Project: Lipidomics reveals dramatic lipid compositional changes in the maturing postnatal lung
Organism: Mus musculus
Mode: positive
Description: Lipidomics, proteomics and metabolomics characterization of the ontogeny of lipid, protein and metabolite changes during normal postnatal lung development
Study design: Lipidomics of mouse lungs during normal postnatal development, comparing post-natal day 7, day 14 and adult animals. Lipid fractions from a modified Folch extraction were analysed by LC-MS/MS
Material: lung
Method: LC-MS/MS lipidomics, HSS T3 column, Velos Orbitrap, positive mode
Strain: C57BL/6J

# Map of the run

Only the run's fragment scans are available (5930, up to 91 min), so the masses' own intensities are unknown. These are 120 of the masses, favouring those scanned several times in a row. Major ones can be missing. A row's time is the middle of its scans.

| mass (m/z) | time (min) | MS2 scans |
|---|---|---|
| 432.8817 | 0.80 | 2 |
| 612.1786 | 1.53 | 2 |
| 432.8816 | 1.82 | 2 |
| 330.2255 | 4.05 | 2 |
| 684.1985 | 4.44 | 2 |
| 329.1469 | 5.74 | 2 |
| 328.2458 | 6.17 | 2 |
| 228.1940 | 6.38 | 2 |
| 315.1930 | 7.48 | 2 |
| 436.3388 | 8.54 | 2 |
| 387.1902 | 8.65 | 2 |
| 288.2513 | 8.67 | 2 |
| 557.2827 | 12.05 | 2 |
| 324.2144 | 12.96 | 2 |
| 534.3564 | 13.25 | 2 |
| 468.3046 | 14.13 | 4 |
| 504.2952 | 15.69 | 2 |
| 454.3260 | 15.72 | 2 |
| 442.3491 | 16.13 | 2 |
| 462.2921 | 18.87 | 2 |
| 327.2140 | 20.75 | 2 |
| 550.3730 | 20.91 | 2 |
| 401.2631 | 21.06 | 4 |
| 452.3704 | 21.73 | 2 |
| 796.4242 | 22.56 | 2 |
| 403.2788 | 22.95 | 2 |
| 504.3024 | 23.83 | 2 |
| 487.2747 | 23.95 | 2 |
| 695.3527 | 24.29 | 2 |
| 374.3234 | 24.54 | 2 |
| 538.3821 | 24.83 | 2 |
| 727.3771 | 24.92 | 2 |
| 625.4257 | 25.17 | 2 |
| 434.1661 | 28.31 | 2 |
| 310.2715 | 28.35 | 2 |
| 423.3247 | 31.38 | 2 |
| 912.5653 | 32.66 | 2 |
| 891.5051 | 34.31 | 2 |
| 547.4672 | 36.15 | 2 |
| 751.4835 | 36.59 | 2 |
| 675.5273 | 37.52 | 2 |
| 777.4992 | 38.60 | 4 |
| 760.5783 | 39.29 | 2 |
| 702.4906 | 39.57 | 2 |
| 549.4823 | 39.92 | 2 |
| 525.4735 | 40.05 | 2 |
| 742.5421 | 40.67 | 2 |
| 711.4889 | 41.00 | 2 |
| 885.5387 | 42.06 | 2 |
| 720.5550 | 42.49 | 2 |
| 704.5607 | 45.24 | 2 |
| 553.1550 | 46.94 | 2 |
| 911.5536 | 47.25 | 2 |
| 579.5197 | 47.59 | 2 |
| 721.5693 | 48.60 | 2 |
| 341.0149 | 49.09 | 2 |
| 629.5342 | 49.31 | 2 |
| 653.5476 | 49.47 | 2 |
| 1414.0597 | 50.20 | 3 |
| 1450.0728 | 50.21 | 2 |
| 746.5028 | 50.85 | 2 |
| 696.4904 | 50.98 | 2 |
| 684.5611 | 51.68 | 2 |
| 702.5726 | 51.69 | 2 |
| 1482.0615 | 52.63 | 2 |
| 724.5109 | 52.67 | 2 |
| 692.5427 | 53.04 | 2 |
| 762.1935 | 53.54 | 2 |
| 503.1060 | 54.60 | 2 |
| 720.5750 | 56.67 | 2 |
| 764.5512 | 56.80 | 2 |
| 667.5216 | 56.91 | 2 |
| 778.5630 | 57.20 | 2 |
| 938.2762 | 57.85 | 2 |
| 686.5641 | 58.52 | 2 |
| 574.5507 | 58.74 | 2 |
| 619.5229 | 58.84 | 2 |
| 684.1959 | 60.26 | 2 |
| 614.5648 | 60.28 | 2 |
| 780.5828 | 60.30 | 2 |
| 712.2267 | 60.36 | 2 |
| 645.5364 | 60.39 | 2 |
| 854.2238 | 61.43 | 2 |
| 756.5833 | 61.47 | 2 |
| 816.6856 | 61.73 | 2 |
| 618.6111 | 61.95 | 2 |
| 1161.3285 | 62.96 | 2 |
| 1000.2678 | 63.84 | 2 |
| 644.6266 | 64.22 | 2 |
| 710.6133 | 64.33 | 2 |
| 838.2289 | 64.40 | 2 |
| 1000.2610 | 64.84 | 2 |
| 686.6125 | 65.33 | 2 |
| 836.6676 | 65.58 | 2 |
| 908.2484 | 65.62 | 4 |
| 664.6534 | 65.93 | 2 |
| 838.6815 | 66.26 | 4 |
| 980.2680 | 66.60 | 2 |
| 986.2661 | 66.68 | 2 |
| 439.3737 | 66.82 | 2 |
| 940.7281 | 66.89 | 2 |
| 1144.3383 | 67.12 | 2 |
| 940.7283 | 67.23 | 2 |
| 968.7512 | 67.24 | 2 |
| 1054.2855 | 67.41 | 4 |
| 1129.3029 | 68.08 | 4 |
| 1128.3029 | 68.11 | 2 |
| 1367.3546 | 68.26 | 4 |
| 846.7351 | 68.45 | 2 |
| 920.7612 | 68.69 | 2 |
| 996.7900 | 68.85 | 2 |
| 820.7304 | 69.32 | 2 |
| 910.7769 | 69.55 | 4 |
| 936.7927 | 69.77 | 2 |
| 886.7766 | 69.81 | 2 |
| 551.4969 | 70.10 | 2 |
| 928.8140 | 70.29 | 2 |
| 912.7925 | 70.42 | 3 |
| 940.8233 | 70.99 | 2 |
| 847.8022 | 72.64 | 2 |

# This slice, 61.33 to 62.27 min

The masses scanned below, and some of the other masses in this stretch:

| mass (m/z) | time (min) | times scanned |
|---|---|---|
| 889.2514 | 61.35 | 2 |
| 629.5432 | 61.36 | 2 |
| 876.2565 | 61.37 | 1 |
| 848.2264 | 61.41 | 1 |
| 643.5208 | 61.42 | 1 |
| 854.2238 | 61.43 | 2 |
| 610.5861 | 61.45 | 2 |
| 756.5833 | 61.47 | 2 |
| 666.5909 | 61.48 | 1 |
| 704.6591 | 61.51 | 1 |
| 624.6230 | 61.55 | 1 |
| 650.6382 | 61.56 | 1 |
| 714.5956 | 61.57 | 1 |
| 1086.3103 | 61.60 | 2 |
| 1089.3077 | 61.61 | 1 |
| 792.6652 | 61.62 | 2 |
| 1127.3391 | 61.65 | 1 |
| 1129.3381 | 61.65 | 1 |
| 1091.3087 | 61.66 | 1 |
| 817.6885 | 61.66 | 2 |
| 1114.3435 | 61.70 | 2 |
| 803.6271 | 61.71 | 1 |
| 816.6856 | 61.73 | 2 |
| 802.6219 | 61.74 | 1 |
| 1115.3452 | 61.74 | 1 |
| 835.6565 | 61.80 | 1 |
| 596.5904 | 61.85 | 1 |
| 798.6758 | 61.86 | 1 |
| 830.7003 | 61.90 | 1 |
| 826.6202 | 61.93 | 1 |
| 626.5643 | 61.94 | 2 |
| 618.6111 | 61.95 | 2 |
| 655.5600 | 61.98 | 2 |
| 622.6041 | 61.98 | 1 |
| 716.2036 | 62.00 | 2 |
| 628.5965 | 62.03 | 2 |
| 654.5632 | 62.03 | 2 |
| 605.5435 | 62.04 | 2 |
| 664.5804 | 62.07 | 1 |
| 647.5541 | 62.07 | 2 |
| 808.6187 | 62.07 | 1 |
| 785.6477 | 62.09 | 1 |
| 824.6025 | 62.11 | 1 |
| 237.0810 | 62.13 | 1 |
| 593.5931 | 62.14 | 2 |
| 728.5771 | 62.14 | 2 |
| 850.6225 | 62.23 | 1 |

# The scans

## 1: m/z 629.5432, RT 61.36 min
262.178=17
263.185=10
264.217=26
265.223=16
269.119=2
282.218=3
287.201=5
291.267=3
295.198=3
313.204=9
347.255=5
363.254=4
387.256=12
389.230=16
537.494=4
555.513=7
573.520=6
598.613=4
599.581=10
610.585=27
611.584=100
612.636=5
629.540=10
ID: Best ion formula, uncertain: C41H73O4+. This scan alone may not settle the call. Some main peaks are unassigned, so the spectrum may be mixed.

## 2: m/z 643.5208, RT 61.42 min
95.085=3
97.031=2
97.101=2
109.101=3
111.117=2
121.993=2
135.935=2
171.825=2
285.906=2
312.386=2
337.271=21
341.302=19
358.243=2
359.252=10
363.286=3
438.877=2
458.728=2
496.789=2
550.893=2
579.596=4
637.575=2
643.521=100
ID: Best ion formula, uncertain: C39H72NaO5+.
Peak assignments: 95.085 C7H11+; 97.101 C7H13+; 109.101 C8H13+; 111.117 C8H15+; 337.271 C21H37O3+; 341.302 C21H41O3+; 359.252 C21H36NaO3+; 643.521 C39H72NaO5+ precursor

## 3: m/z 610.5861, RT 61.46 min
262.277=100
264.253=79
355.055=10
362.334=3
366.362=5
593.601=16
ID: Best ion formula, uncertain: C42H76NO+. This ion alone may not settle the call. Some main peaks are unassigned, so the spectrum may be mixed.

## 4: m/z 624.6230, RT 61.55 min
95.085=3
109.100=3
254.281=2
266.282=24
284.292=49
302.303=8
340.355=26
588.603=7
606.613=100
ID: C40H82NO3+; most likely C40H81NO3 as [M+H]+. No structure assigned. Likely class: Sphingolipids.
Peak assignments: 266.282 C18H36N+; 284.292 C18H38NO+; 302.303 C18H40NO2+; 340.355 C22H46NO+; 588.603 C40H78NO+ (loss of 2 H2O); 606.613 C40H80NO2+ (loss of H2O)

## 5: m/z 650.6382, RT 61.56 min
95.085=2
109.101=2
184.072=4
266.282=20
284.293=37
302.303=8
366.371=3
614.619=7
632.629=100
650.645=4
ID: C42H84NO3+; most likely C42H83NO3 as [M+H]+. No structure assigned. Likely class: Sphingolipids.
Peak assignments: 266.282 C18H36N+; 284.293 C18H38NO+; 302.303 C18H40NO2+; 614.619 C42H80NO+ (loss of 2 H2O); 632.629 C42H82NO2+ (loss of H2O); 650.645 C42H84NO3+ precursor

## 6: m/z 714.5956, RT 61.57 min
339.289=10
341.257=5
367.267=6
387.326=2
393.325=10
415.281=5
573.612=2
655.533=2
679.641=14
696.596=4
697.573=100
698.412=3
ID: Best ion formula, uncertain: C45H80NO5+.
Peak assignments: 339.289 C24H37N+•; 415.281 C26H39O4+; 697.573 C45H77O5+ (loss of NH3)

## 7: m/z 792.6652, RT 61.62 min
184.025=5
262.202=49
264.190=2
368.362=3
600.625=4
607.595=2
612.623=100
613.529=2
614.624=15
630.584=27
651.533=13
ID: Ion formula C48H90NO7+; adduct and structure open. This scan alone may not settle the call.

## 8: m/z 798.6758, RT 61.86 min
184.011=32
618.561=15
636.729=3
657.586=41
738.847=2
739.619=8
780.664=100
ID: Probably HexCer 41:1;O2, C47H91NO8, as [M+H]+.
Peak assignments: 618.561 C36H76NO6+; 780.664 C47H90NO7+ (loss of H2O)

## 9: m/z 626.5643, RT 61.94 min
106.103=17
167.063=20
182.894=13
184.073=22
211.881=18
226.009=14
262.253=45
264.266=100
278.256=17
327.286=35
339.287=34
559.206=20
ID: Best ion formula, uncertain: C38H76NO5+. This scan alone may not settle the call.
Peak assignments: 264.266 C18H34N+; 327.286 C20H39O3+; 339.287 C21H39O3+

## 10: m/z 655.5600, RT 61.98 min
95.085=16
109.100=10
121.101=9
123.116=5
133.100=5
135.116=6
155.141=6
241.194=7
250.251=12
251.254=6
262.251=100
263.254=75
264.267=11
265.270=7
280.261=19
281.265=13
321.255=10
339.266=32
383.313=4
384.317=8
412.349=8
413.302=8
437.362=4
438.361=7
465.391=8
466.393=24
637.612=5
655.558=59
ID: Fragments with one fitting formula: 135.116 C10H15+, 121.101 C9H13+, 109.100 C8H13+, 95.085 C7H11+.

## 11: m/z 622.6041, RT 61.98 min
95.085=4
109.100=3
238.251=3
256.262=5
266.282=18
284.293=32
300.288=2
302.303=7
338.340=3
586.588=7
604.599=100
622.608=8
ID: C40H80NO3+; most likely C40H79NO3 as [M+H]+. No structure assigned.
Peak assignments: 256.262 C16H34NO+; 266.282 C18H36N+; 284.293 C18H38NO+; 302.303 C18H40NO2+; 586.588 C40H76NO+ (loss of 2 H2O); 604.599 C40H78NO2+ (loss of H2O); 622.608 C40H80NO3+ precursor

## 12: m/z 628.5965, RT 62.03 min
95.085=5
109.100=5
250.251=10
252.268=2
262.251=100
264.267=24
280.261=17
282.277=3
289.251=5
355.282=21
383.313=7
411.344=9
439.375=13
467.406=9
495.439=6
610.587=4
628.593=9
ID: Tentatively the lipid Cer 42:3;O2 (C42H79NO3, [M+H-H2O]+).
Peak assignments: 95.085 C7H11+; 109.100 C8H13+; 250.251 C17H32N+; 262.251 C18H32N+; 264.267 C18H34N+; 280.261 C18H34NO+; 289.251 C20H33O+; 610.587 C42H76NO+ (loss of H2O); 628.593 C42H78NO2+ precursor

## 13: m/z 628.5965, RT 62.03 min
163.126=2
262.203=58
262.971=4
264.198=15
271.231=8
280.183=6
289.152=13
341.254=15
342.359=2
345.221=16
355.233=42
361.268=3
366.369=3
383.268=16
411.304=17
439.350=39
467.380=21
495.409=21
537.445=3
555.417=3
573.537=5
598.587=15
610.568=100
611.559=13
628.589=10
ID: Ion formula C42H78NO2+; adduct and structure open. This scan alone may not settle the call. Some main peaks are unassigned, so the spectrum may be mixed.

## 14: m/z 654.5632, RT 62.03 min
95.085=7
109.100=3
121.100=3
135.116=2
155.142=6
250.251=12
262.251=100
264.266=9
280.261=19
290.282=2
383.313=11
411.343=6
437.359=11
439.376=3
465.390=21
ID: Best ion formula, uncertain: C39H76NO6+. Likely class: Glycerolipids.
Peak assignments: 95.085 C7H11+; 155.142 C10H19O+; 250.251 C17H32N+; 262.251 C18H32N+; 264.266 C18H34N+; 280.261 C18H34NO+; 383.313 C23H43O4+; 411.343 C25H47O4+; 437.359 C27H49O4+; 465.390 C29H53O4+

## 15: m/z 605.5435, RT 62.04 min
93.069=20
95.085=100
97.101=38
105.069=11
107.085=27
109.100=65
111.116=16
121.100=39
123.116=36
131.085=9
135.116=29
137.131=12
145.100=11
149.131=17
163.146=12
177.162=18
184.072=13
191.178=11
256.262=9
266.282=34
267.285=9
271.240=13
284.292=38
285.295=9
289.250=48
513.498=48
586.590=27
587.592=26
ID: Fragments with one fitting formula: 163.146 C12H19+, 149.131 C11H17+, 145.100 C11H13+, 137.131 C10H17+, 135.116 C10H15+, 131.085 C10H11+, 123.116 C9H15+, 121.100 C9H13+, 111.116 C8H15+, 109.100 C8H13+, 107.085 C8H11+, 105.069 C8H9+, 97.101 C7H13+, 95.085 C7H11+, 93.069 C7H9+. Ranked ion formulas (unconfirmed): C39H73O4+, score 0.30.

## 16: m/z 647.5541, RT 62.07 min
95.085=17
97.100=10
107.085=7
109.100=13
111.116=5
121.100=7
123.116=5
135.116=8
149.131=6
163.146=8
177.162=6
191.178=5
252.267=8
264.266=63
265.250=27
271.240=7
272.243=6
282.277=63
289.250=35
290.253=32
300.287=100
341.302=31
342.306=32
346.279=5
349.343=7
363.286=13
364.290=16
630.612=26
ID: Fragments with one fitting formula: 149.131 C11H17+, 135.116 C10H15+, 121.100 C9H13+, 109.100 C8H13+, 107.085 C8H11+, 97.100 C7H13+, 95.085 C7H11+.

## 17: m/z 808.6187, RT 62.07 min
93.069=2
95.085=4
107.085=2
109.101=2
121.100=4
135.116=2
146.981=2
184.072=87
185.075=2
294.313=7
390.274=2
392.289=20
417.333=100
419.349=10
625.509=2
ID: Ion formula C47H87NO7P+; adduct and structure open. Likely class: Glycerophospholipids.
Peak assignments: 184.072 C5H15NO4P+; 294.313 C20H40N+; 392.289 C20H43NO4P+; 417.333 C27H45O3+; 419.349 C27H47O3+

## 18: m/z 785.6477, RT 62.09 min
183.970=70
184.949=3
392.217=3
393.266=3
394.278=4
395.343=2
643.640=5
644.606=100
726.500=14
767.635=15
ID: Best ion formula, uncertain: C45H90N2O6P+.
Peak assignments: 644.606 C39H83NO3P+; 767.635 C45H88N2O5P+ (loss of H2O)

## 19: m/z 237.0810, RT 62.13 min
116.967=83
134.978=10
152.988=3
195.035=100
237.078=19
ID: Likely inorganic or metal-containing ion.

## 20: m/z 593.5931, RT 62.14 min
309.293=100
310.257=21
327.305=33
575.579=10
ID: Ion formula C38H77N2O2+; adduct and structure open. This scan alone may not settle the call.

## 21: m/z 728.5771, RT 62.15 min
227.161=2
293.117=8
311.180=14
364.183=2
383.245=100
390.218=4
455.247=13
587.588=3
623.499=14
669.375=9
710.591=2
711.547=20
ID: Ion formula C45H78NO6+; adduct and structure open. This scan alone may not settle the call.

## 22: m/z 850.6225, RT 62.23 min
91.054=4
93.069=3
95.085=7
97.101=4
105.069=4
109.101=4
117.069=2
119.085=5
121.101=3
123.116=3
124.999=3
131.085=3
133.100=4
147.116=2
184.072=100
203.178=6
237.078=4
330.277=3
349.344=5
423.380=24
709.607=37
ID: Ion formula C49H89NO8P+; adduct and structure open. Likely class: Glycerophospholipids.
Peak assignments: 95.085 C7H11+; 97.101 C7H13+; 109.101 C8H13+; 119.085 C9H11+; 133.100 C10H13+; 184.072 C5H15NO4P+; 203.178 C15H23+; 349.344 C24H45O+; 423.380 C27H51O3+

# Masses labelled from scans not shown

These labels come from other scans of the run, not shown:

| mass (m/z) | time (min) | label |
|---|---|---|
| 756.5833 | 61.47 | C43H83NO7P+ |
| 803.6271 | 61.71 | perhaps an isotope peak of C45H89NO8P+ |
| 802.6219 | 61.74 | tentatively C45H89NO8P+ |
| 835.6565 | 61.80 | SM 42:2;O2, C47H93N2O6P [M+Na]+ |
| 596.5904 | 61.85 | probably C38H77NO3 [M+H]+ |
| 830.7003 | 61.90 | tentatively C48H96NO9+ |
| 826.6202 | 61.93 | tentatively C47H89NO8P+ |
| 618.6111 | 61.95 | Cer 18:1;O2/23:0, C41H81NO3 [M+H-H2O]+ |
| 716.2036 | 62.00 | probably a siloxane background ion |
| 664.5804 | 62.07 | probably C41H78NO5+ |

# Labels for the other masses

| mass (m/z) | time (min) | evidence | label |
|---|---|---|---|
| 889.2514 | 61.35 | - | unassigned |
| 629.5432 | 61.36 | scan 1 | tentatively C41H73O4+ (the spectrum may be mixed) |
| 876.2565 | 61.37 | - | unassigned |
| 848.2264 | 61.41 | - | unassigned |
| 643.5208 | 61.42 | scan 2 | tentatively C39H72NaO5+ |
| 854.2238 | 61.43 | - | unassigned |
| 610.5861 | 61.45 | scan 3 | tentatively C42H76NO+ (the spectrum may be mixed) |
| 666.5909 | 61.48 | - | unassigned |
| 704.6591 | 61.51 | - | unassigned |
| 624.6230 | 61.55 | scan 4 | probably C40H81NO3 [M+H]+ |
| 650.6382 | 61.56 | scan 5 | probably C42H83NO3 [M+H]+ |
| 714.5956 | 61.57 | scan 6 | tentatively C45H80NO5+ |
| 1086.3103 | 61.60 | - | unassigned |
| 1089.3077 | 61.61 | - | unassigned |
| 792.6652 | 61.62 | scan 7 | probably C48H90NO7+ |
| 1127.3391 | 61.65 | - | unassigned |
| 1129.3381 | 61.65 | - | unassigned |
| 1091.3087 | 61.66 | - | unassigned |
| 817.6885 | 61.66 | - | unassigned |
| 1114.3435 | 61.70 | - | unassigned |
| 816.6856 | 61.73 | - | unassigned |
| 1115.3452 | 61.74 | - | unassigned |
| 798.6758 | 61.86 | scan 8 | likely HexCer 41:1;O2, C47H91NO8 [M+H]+ |
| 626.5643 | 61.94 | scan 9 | tentatively C38H76NO5+ |
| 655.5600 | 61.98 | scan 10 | unassigned |
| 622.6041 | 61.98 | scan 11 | probably C40H79NO3 [M+H]+ |
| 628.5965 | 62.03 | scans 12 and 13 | tentatively Cer 42:3;O2, C42H79NO3 [M+H-H2O]+ |
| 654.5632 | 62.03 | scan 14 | tentatively C39H76NO6+ |
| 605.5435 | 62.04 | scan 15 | unassigned |
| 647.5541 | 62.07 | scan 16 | unassigned |
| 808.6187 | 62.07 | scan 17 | C47H87NO7P+ |
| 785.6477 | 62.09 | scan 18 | tentatively C45H90N2O6P+ |
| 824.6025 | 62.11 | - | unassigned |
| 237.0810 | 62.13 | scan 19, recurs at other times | probably an inorganic or metal-containing ion (perhaps background, or a peak's tail) |
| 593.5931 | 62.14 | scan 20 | probably C38H77N2O2+ |
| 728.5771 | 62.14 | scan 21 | probably C45H78NO6+ |
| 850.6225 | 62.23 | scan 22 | C49H89NO8P+ |